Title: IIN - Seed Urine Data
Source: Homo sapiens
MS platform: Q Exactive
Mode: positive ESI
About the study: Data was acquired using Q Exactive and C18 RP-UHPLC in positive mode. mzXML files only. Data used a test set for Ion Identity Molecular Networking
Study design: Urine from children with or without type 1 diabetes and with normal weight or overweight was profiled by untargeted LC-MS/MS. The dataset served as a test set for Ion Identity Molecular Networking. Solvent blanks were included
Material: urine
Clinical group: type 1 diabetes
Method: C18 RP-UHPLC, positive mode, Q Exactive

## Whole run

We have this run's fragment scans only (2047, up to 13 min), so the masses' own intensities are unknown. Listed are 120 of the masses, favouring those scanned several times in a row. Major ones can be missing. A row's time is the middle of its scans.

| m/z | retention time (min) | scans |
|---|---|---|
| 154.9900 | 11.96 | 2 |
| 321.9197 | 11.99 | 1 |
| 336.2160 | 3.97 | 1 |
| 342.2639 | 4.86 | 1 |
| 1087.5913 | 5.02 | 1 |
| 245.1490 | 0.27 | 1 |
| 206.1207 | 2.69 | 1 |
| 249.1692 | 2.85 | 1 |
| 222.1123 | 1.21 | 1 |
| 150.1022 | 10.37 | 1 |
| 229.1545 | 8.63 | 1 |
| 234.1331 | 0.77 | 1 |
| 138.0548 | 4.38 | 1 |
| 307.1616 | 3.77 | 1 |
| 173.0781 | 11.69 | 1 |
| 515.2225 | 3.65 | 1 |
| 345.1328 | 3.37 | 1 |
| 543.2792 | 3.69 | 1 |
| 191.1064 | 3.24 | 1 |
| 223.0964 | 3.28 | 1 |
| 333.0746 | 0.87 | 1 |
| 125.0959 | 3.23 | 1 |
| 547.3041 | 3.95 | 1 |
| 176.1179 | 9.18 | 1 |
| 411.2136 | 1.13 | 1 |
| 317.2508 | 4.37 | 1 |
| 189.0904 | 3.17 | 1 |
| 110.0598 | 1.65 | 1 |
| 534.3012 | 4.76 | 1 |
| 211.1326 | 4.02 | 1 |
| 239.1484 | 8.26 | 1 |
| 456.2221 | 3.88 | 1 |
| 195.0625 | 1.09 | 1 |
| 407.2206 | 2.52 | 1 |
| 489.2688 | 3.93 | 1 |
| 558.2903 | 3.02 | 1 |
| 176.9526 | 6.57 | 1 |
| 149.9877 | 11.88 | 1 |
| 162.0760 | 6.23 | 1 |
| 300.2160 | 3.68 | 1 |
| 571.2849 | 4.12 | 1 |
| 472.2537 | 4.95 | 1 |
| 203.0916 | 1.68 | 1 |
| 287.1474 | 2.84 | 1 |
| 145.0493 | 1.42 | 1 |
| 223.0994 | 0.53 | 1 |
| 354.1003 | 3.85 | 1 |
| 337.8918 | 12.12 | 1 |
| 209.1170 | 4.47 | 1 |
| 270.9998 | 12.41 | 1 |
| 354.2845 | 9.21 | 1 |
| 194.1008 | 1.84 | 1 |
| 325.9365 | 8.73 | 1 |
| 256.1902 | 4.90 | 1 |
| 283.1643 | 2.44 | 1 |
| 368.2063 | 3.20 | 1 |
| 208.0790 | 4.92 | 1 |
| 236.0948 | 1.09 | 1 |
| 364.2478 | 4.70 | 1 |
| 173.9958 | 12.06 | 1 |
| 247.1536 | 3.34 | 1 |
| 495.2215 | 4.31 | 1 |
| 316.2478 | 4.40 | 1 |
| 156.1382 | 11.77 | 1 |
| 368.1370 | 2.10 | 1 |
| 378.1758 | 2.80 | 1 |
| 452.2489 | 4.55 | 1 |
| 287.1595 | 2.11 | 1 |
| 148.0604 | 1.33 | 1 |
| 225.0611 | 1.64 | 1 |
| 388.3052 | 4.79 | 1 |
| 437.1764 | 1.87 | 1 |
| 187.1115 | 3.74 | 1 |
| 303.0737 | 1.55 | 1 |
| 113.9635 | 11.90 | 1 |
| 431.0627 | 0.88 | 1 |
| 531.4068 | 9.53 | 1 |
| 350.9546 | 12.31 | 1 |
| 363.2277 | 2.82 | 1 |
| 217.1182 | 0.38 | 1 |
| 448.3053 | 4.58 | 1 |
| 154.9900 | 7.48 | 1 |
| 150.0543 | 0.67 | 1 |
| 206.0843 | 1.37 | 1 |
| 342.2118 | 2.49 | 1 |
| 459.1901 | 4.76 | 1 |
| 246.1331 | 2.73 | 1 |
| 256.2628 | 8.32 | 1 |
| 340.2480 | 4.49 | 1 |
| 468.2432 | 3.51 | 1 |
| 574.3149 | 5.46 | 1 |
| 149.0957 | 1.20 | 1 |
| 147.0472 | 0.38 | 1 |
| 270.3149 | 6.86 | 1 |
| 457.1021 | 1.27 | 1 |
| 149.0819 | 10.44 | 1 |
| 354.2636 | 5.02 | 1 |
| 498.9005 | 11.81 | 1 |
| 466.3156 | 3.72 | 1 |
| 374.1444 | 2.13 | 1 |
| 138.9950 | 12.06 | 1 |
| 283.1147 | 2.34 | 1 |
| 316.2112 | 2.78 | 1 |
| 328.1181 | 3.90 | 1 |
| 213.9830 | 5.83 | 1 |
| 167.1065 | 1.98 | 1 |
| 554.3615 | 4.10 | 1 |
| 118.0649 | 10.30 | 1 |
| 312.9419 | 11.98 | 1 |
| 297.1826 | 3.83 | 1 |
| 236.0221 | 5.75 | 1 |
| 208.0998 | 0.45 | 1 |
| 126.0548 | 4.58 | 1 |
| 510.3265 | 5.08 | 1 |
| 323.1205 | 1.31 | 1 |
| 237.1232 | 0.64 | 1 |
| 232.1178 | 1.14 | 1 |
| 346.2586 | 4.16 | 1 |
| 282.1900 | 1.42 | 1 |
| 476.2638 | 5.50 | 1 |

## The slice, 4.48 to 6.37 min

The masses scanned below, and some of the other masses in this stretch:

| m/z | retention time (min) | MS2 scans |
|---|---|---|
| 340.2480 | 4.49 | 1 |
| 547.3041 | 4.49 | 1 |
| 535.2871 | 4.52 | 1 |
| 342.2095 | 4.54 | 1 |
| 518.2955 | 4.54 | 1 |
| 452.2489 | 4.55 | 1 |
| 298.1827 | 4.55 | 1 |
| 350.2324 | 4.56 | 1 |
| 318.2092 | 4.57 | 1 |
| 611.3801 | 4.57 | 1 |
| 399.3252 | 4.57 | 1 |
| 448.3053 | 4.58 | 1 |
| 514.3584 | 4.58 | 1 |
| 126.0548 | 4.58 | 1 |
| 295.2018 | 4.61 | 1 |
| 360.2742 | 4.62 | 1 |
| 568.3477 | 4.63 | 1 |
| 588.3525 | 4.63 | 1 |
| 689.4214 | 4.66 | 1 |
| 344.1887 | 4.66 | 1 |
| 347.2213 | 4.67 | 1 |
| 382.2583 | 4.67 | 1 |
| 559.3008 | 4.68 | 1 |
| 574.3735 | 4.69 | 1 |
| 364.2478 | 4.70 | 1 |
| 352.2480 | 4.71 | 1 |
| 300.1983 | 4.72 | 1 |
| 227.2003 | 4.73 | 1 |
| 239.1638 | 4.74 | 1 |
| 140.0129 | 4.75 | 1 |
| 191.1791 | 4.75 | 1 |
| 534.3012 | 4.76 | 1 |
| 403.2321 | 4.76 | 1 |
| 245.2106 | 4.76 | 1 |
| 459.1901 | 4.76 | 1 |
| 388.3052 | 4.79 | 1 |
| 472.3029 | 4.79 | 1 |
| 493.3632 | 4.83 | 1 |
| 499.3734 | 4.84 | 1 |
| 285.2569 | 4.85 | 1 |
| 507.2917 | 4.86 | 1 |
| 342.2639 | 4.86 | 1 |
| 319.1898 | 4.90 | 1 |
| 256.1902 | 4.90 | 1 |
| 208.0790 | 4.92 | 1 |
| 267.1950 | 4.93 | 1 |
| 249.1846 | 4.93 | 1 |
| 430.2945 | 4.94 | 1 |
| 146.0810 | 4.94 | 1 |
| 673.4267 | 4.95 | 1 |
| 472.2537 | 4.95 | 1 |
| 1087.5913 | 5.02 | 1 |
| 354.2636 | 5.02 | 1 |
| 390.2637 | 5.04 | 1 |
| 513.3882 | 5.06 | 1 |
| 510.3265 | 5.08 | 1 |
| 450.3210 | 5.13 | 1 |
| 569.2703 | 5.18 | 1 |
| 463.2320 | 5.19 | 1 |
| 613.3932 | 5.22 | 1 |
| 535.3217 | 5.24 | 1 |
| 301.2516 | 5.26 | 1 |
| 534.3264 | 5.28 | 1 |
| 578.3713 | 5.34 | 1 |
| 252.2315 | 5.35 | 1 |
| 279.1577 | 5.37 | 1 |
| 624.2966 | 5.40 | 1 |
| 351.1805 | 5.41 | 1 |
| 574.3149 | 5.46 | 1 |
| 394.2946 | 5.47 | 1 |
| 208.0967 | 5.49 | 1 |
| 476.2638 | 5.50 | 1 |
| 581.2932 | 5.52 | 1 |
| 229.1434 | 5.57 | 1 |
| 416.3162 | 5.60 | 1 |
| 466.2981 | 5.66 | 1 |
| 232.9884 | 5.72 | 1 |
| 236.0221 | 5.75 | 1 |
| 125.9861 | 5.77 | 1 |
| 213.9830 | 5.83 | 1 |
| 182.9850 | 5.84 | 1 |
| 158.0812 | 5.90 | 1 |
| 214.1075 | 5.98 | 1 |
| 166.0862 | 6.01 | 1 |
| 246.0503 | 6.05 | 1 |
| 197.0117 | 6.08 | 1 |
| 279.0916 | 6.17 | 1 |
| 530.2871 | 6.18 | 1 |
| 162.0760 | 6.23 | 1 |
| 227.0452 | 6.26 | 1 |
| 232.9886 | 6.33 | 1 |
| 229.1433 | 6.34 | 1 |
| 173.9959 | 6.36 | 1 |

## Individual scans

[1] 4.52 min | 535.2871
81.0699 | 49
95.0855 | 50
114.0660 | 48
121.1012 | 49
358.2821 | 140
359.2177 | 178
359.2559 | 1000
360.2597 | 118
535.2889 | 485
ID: Likely formula C27H44O9 ([M+Na]+, ion C27H44NaO9+).
Peak formulas, by exact mass:
- 81.0699 = C6H9+
- 95.0855 = C7H11+
- 121.1012 = C9H13+
- 359.2177 = C20H32NaO4+
- 359.2559 = C21H36NaO3+
- 535.2889 = precursor

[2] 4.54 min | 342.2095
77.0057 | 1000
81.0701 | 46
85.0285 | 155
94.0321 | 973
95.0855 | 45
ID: Ion formula C18H32NO3S+; adduct and structure open.
Peak formulas, by exact mass:
- 77.0057 = C2H5OS+
- 81.0701 = C6H9+
- 85.0285 = C4H5O2+
- 94.0321 = C2H8NOS+
- 95.0855 = C7H11+

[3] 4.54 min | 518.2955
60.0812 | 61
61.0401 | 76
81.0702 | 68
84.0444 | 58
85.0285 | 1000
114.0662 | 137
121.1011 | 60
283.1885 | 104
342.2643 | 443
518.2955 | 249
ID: Mass differences fit C6H8O6 to 342.2643. Fragments with one fitting formula: 121.1011 C9H13+, 114.0662 C4H8N3O+, 85.0285 C4H5O2+, 84.0444 C4H6NO+, 81.0702 C6H9+, 60.0812 C3H10N+. Often a marker: 85.0285 (the acylcarnitine marker); isomers are possible.

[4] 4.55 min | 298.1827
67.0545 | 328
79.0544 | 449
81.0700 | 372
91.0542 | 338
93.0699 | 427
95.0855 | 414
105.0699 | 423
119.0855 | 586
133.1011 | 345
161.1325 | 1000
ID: Best ion formula, uncertain: C16H28NO2S+. Another ion of the same compound would help confirm this.
Peak formulas, by exact mass:
- 67.0545 = C5H7+
- 79.0544 = C6H7+
- 81.0700 = C6H9+
- 91.0542 = C7H7+
- 93.0699 = C7H9+
- 95.0855 = C7H11+
- 105.0699 = C8H9+
- 119.0855 = C9H11+
- 133.1011 = C10H13+
- 161.1325 = C12H17+

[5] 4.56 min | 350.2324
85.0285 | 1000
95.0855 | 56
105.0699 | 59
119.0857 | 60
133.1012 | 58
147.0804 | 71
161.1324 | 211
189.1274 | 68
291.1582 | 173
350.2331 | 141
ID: Ion formula C20H32NO4+; adduct and structure open.
Peak formulas, by exact mass:
- 85.0285 = C4H5O2+
- 95.0855 = C7H11+
- 105.0699 = C8H9+
- 119.0857 = C9H11+
- 133.1012 = C10H13+
- 147.0804 = C10H11O+
- 161.1324 = C12H17+
- 189.1274 = C13H17O+
- 291.1582 = C17H23O4+ (C3H9N lost)
- 350.2331 = precursor

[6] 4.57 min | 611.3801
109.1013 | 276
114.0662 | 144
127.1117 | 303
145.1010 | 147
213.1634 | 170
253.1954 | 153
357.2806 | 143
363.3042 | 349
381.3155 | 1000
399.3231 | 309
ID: Ion formula C33H55O10+; adduct and structure open. Likely class: Steroids and steroid derivatives.
Peak formulas, by exact mass:
- 109.1013 = C8H13+
- 127.1117 = C8H15O+
- 145.1010 = C11H13+
- 213.1634 = C16H21+
- 253.1954 = C19H25+
- 381.3155 = C27H41O+

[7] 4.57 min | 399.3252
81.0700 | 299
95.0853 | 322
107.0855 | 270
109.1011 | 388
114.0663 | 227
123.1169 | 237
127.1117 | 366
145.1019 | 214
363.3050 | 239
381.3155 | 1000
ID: Ion formula C27H43O2+; adduct and structure open.
Peak formulas, by exact mass:
- 81.0700 = C6H9+
- 95.0853 = C7H11+
- 107.0855 = C8H11+
- 109.1011 = C8H13+
- 123.1169 = C9H15+
- 127.1117 = C8H15O+
- 145.1019 = C11H13+
- 363.3050 = C27H39+ (2 H2O lost)
- 381.3155 = C27H41O+ (H2O lost)

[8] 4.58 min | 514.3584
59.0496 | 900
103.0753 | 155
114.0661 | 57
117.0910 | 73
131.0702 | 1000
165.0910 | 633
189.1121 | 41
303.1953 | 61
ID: Likely formula C24H48O10 ([M+NH4]+, ion C24H52NO10+).
Peak formulas, by exact mass:
- 59.0496 = C3H7O+
- 103.0753 = C5H11O2+
- 117.0910 = C6H13O2+
- 131.0702 = C6H11O3+
- 165.0910 = C10H13O2+
- 189.1121 = C9H17O4+
Ranked candidates for C24H48O10 [M+NH4]+:
- CC(O)COC(C)COC(C)COC(C)COC(C)COC(C)COC(C)COC(C)C(=O)O (in silico), p=12%
- CC(O)COC(C)COC(C)COC(C)C(=O)OC(C)COC(C)COC(C)COC(C)CO, p=7%
- CC(O)COC(C)COC(C)COC(C)COC(C)COC(C)COC(C)COCCC(=O)O, p=4%
- none of these, p=77%

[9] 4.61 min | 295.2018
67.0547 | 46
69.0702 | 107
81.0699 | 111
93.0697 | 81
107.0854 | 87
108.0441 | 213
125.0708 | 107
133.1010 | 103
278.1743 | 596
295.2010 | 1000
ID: Ion formula C16H27N2O3+; adduct and structure open.
Peak formulas, by exact mass:
- 67.0547 = C5H7+
- 69.0702 = C5H9+
- 81.0699 = C6H9+
- 93.0697 = C7H9+
- 107.0854 = C8H11+
- 108.0441 = C6H6NO+
- 125.0708 = C6H9N2O+
- 133.1010 = C10H13+
- 278.1743 = C16H24NO3+ (NH3 lost)
- 295.2010 = precursor

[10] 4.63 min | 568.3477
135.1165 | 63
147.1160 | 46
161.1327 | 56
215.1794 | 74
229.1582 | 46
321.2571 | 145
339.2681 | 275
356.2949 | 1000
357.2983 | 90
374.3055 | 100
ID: Level 3: related to the [M+H]+ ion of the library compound, CC(CCC(=O)O)C1CCC2C3CCC4CC(OC5OC(C(=O)O)C(O)C(O)C5O)CCC4(C)C3CC(O)C12C, with +HN -O (-0.9840 Da). So [M+H]+ of C30H49NO9. The link is tentative.
Peak formulas, by exact mass:
- 135.1165 = C10H15+
- 147.1160 = C11H15+
- 161.1327 = C12H17+
- 215.1794 = C16H23+
- 229.1582 = C16H21O+
- 339.2681 = C24H35O+
- 356.2949 = C24H38NO+

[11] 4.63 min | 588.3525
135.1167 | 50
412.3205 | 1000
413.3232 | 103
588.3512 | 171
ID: Mass differences fit C6H8O6 to 412.3205. Fragments with one fitting formula: 135.1167 C10H15+.

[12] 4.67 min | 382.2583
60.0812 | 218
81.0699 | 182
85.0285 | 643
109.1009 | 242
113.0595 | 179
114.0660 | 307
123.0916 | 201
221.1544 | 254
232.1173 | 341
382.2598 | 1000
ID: Fragments are those of a acylcarnitine. Mass fits CAR 14:3;O, C21H35NO5, as [M+H]+. The places of the oxygens and of any double bond are not determined.
Peak formulas, by exact mass:
- 60.0812 = C3H10N+
- 81.0699 = C6H9+
- 85.0285 = C4H5O2+
- 109.1009 = C8H13+
- 113.0595 = C6H9O2+
- 232.1173 = C10H18NO5+
- 382.2598 = precursor

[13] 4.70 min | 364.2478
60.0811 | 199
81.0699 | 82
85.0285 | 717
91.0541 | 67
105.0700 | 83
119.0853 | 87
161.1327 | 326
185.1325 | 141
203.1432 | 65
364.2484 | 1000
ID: Elutes with scan 12, and together they fit one molecule, C21H35NO5, as [M+H]+ there and [M+H-H2O]+ here. So this ion is probably C21H34NO4+.
Peak formulas, by exact mass:
- 60.0811 = C3H10N+
- 81.0699 = C6H9+
- 85.0285 = C4H5O2+
- 91.0541 = C7H7+
- 105.0700 = C8H9+
- 119.0853 = C9H11+
- 161.1327 = C12H17+
- 185.1325 = C14H17+
- 203.1432 = C14H19O+
- 364.2484 = precursor

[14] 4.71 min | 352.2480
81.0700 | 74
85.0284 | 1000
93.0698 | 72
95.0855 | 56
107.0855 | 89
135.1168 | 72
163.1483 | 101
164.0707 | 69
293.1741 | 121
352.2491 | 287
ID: [M+H]+ of CAR 13:3, C20H33NO4 (rule-based lipid annotation).
Peak formulas, by exact mass:
- 81.0700 = C6H9+
- 85.0284 = C4H5O2+
- 93.0698 = C7H9+
- 95.0855 = C7H11+
- 107.0855 = C8H11+
- 135.1168 = C10H15+
- 163.1483 = C12H19+
- 164.0707 = C9H10NO2+
- 293.1741 = C17H25O4+ (C3H9N lost)
- 352.2491 = precursor

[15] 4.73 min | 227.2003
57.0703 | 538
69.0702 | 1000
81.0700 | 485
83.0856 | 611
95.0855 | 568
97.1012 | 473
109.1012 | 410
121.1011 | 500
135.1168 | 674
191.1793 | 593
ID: Ion formula C14H27O2+; adduct and structure open.
Peak formulas, by exact mass:
- 57.0703 = C4H9+
- 69.0702 = C5H9+
- 81.0700 = C6H9+
- 83.0856 = C6H11+
- 95.0855 = C7H11+
- 97.1012 = C7H13+
- 109.1012 = C8H13+
- 121.1011 = C9H13+
- 191.1793 = C14H23+ (2 H2O lost)

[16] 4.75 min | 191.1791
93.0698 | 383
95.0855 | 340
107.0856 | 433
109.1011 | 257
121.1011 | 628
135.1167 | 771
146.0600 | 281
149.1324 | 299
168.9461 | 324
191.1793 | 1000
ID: Ion formula C14H23+; adduct and structure open.
Peak formulas, by exact mass:
- 93.0698 = C7H9+ (C7H14 lost)
- 95.0855 = C7H11+ (C7H12 lost)
- 107.0856 = C8H11+ (C6H12 lost)
- 109.1011 = C8H13+ (C6H10 lost)
- 121.1011 = C9H13+ (C5H10 lost)
- 135.1167 = C10H15+ (C4H8 lost)
- 149.1324 = C11H17+ (C3H6 lost)
- 191.1793 = precursor

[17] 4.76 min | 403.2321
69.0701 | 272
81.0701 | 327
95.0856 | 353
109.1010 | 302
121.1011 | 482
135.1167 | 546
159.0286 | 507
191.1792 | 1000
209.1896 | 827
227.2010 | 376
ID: Ion formula C20H35O8+; adduct and structure open.
Peak formulas, by exact mass:
- 69.0701 = C5H9+
- 81.0701 = C6H9+
- 95.0856 = C7H11+
- 109.1010 = C8H13+
- 121.1011 = C9H13+
- 135.1167 = C10H15+
- 159.0286 = C6H7O5+
- 191.1792 = C14H23+
- 209.1896 = C14H25O+
- 227.2010 = C14H27O2+

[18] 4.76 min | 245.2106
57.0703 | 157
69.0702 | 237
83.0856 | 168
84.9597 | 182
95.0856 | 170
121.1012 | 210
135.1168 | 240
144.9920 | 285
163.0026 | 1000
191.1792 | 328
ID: Likely formula C14H28O3 ([M+H]+, ion C14H29O3+). Likely class: Fatty Acyls.
Peak formulas, by exact mass:
- 57.0703 = C4H9+
- 69.0702 = C5H9+
- 83.0856 = C6H11+
- 95.0856 = C7H11+
- 121.1012 = C9H13+
- 191.1792 = C14H23+ (3 H2O lost)

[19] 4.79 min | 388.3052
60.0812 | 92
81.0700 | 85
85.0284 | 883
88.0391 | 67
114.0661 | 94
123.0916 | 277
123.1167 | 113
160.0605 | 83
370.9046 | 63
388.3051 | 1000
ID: CAR 14:0;O, C21H41NO5, [M+H]+; acylcarnitine by its class-specific fragments.
Peak formulas, by exact mass:
- 60.0812 = C3H10N+
- 81.0700 = C6H9+
- 85.0284 = C4H5O2+
- 88.0391 = C3H6NO2+
- 123.1167 = C9H15+
- 160.0605 = C6H10NO4+
- 388.3051 = precursor

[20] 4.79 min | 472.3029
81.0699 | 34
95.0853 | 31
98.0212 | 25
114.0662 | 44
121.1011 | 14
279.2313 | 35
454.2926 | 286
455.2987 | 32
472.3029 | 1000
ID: Likely formula C26H43NO5 ([M+Na]+, ion C26H43NNaO5+).
Peak formulas, by exact mass:
- 81.0699 = C6H9+
- 95.0853 = C7H11+
- 98.0212 = C2H5NNaO2+
- 121.1011 = C9H13+
- 279.2313 = C18H31O2+
- 454.2926 = C26H41NNaO4+ (H2O lost)
- 472.3029 = precursor

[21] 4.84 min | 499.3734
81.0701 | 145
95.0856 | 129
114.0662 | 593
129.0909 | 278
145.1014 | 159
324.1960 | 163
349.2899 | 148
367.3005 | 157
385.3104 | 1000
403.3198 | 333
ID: Fragments with one fitting formula: 145.1014 C11H13+, 129.0909 C7H13O2+, 114.0662 C4H8N3O+, 95.0856 C7H11+, 81.0701 C6H9+.

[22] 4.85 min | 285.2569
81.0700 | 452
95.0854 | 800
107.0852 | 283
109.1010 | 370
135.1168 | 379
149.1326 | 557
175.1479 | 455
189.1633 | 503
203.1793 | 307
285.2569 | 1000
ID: Ion formula C21H33+; adduct and structure open.
Peak formulas, by exact mass:
- 81.0700 = C6H9+
- 95.0854 = C7H11+
- 107.0852 = C8H11+
- 109.1010 = C8H13+
- 135.1168 = C10H15+
- 149.1326 = C11H17+
- 175.1479 = C13H19+
- 189.1633 = C14H21+ (C7H12 lost)
- 203.1793 = C15H23+ (C6H10 lost)
- 285.2569 = precursor

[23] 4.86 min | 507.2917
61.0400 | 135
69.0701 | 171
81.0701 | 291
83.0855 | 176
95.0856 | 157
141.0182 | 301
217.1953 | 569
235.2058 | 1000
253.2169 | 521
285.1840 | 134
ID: Fragments with one fitting formula: 141.0182 C6H5O4+, 95.0856 C7H11+, 83.0855 C6H11+, 81.0701 C6H9+, 69.0701 C5H9+.

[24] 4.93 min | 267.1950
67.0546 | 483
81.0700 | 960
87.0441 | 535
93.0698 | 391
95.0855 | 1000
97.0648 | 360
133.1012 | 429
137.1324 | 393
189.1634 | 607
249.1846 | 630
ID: Ion formula C16H27O3+; adduct and structure open.
Peak formulas, by exact mass:
- 67.0546 = C5H7+
- 81.0700 = C6H9+
- 87.0441 = C4H7O2+
- 93.0698 = C7H9+
- 95.0855 = C7H11+
- 97.0648 = C6H9O+
- 133.1012 = C10H13+
- 137.1324 = C10H17+
- 189.1634 = C14H21+ (C2H6O3 lost)
- 249.1846 = C16H25O2+ (H2O lost)

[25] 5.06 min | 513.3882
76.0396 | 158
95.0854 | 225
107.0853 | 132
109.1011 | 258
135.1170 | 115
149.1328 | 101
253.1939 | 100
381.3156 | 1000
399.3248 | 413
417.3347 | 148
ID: Candidate ion formulas, none certain: C28H53N2O6+ 0.60. Assuming C28H53N2O6+: peaks explained: 417.3347 C27H45O3+, 399.3248 C27H43O2+, 381.3156 C27H41O+, 253.1939 C19H25+, 149.1328 C11H17+, 135.1170 C10H15+, 109.1011 C8H13+, 107.0853 C8H11+, 95.0854 C7H11+, 76.0396 C2H6NO2+.

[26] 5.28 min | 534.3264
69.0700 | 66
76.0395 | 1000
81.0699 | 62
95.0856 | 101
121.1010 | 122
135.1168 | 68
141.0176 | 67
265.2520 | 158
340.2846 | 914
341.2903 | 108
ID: Likely formula C26H47NO10 ([M+H]+, ion C26H48NO10+). Likely class: Carboxylic acids and derivatives.
Peak formulas, by exact mass:
- 69.0700 = C5H9+
- 76.0395 = C2H6NO2+
- 81.0699 = C6H9+
- 95.0856 = C7H11+
- 121.1010 = C9H13+
- 135.1168 = C10H15+
- 141.0176 = C6H5O4+
- 265.2520 = C18H33O+
- 340.2846 = C20H38NO3+
Ranked candidates for C26H47NO10 [M+H]+:
- CCCCCCC(CCCCCCCCCCC(=O)NCC(=O)O)OC1OC(C(=O)O)C(O)C(O)C1O (in silico), p=13%
- none of these, p=87%

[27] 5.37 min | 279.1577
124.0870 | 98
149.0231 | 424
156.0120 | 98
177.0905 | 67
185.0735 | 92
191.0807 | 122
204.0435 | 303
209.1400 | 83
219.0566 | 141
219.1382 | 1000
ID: Best ion formula, uncertain: C16H23O4+.
Peak formulas, by exact mass:
- 149.0231 = C8H5O3+
- 177.0905 = C11H13O2+
- 219.1382 = C14H19O2+ (C2H4O2 lost)

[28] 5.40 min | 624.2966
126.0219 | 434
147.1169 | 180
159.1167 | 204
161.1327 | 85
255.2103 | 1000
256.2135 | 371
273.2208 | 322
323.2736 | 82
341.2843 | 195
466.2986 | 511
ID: Fragments with one fitting formula: 161.1327 C12H17+, 159.1167 C12H15+, 147.1169 C11H15+.

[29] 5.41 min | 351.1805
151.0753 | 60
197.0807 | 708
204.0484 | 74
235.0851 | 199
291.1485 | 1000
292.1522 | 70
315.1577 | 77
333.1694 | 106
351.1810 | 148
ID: Ion formula C19H27O6+; adduct and structure open. This scan alone may not settle the call. Much of the strong signal is not assigned to this ion.

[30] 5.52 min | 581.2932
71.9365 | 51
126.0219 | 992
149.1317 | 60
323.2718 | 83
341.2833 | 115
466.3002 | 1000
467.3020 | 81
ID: [M+NH4]+ of C26H45NO8S2, probably taurolithocholate sulfate, CC(CCC(=O)NCCS(=O)(=O)O)C1CCC2C3CCC4CC(OS(=O)(=O)O)CCC4(C)C3CCC12C.
Peak formulas, by exact mass:
- 126.0219 = C2H8NO3S+
- 149.1317 = C11H17+
- 323.2718 = C24H35+
- 341.2833 = C24H37O+
- 466.3002 = C23H48NO4S2+
Ranked candidates for C26H45NO8S2 [M+NH4]+:
- taurolithocholate sulfate, CC(CCC(=O)NCCS(=O)(=O)O)C1CCC2C3CCC4CC(OS(=O)(=O)O)CCC4(C)C3CCC12C, p=77%
- none of these, p=23%

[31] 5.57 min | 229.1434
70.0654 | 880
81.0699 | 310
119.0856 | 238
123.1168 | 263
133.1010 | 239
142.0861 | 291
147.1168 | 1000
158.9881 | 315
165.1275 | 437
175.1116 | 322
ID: Mass differences fit 3 H2O to 175.1116, CH2O2 + H2O to 165.1275. Fragments with one fitting formula: 165.1275 C11H17O+, 123.1168 C9H15+, 81.0699 C6H9+, 70.0654 C4H8N+. Often a marker: 70.0654 (proline immonium); isomers are possible.

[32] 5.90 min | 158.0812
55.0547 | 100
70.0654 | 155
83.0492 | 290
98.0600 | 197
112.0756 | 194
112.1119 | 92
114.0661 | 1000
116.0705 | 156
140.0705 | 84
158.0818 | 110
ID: Likely formula C7H11NO3 ([M+H]+, ion C7H12NO3+).

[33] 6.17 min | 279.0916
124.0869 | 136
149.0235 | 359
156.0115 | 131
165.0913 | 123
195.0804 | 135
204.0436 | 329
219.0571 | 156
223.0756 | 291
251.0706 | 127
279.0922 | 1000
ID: Fragments with one fitting formula: 165.0913 C10H13O2+, 124.0869 C6H10N3+.

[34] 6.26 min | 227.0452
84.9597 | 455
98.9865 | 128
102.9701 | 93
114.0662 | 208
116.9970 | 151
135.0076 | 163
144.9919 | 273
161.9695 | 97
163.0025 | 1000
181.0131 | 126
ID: No annotation.

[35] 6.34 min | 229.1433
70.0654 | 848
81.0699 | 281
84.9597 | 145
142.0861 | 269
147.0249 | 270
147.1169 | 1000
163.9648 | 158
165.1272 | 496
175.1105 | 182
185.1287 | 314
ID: Mass differences fit CH2O2 + H2O to 165.1272. Fragments with one fitting formula: 165.1272 C11H17O+, 81.0699 C6H9+, 70.0654 C4H8N+. Often a marker: 70.0654 (proline immonium); isomers are possible.

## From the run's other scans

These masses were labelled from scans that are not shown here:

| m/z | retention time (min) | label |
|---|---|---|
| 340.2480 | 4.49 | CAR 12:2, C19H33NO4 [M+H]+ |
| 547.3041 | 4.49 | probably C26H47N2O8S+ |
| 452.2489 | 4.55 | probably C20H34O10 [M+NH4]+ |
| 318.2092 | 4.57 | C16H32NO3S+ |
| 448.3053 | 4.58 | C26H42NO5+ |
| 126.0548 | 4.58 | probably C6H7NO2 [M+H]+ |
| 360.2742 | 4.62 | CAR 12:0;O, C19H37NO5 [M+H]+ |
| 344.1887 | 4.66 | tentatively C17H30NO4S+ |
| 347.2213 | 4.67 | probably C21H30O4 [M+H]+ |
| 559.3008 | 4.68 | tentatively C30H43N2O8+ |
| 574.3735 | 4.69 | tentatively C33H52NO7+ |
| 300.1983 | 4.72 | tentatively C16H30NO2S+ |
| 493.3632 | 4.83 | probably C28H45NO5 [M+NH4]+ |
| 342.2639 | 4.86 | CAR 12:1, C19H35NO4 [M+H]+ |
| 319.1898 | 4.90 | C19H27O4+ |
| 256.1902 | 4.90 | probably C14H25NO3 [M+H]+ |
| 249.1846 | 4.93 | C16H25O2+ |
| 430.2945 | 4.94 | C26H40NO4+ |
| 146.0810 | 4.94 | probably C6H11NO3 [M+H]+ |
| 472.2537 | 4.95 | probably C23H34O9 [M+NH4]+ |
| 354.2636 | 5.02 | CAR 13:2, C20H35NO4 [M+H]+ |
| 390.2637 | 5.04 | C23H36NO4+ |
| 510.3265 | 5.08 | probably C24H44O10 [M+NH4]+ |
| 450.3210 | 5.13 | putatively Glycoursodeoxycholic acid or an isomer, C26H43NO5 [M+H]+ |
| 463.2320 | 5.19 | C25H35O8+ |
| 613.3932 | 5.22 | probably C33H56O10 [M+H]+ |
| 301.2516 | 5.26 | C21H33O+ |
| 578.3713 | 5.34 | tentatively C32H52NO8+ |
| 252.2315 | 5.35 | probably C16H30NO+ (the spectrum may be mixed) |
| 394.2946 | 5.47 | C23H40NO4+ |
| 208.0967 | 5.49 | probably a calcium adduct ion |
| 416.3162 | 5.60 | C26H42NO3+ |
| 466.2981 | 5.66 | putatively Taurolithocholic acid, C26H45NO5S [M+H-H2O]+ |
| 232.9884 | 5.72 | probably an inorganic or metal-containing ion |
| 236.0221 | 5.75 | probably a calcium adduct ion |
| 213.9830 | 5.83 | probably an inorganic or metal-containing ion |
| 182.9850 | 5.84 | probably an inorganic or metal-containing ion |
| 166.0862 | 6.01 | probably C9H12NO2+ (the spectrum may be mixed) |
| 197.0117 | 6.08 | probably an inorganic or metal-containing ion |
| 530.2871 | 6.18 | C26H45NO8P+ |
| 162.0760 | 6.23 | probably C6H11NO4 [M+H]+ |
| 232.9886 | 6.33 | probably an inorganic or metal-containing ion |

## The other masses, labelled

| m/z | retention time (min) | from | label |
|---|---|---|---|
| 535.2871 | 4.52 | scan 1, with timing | probably C27H44O9 [M+Na]+, though it may just be [M+K]+ of the molecule that gives 514.3584 (C24H48O10) |
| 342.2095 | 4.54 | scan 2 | C18H32NO3S+ |
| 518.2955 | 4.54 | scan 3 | unassigned |
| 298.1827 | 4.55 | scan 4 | tentatively C16H28NO2S+ |
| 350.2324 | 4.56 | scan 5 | C20H32NO4+ |
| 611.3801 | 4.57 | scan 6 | C33H55O10+ |
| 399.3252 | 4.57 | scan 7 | C27H43O2+ |
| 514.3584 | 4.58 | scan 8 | probably C24H48O10 [M+NH4]+ |
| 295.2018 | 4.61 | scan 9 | C16H27N2O3+ |
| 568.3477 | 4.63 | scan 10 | probably C30H49NO9 [M+H]+ |
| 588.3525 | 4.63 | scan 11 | unassigned |
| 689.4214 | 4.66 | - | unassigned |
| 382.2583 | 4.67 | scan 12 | CAR 14:3;O, C21H35NO5 [M+H]+ |
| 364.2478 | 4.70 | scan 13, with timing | probably [M+H-H2O]+ of the molecule that gives 382.2583 (CAR 14:3;O) |
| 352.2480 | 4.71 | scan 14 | CAR 13:3, C20H33NO4 [M+H]+ |
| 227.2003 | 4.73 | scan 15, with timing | probably [M+H-H2O]+ of the molecule that gives 245.2106 (C14H28O3) |
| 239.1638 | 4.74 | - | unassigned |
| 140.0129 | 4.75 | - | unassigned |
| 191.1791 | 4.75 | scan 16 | C14H23+ |
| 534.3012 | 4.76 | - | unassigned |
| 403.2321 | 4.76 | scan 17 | C20H35O8+ |
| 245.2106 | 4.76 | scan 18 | probably C14H28O3 [M+H]+ |
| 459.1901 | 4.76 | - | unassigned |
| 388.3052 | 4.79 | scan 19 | CAR 14:0;O, C21H41NO5 [M+H]+ |
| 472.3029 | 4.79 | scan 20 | probably C26H43NO5 [M+Na]+ |
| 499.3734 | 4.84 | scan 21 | unassigned |
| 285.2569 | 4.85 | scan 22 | C21H33+ |
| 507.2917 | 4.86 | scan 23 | unassigned |
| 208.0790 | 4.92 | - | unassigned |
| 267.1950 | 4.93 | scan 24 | C16H27O3+ |
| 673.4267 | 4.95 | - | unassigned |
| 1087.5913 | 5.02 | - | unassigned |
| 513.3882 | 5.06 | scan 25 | unassigned |
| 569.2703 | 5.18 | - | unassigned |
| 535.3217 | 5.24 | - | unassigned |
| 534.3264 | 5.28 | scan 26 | probably C26H47NO10 [M+H]+ |
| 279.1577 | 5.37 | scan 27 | tentatively C16H23O4+ |
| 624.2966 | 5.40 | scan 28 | unassigned |
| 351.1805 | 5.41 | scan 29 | probably C19H27O6+ (the spectrum may be mixed) |
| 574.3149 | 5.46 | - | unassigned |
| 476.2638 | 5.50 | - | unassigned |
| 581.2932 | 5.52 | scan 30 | likely taurolithocholate sulfate, C26H45NO8S2 [M+NH4]+ |
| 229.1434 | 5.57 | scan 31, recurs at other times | unassigned (perhaps background, or a peak's tail) |
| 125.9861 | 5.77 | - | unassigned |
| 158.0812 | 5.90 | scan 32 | probably C7H11NO3 [M+H]+ |
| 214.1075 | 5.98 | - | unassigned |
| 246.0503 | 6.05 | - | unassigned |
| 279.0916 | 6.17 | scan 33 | unassigned |
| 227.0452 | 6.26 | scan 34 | unassigned |
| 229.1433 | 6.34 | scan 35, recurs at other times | unassigned (perhaps background, or a peak's tail) |
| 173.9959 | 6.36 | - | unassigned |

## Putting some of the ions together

- At 4.67 min, 2 masses probably come from one molecule, CAR 14:3;O (C21H35NO5): 382.2583 [M+H]+ and 364.2478 [M+H-H2O]+.
- At 4.76 min, 2 masses probably come from one molecule, C14H28O3: 245.2106 [M+H]+ and 227.2003 [M+H-H2O]+.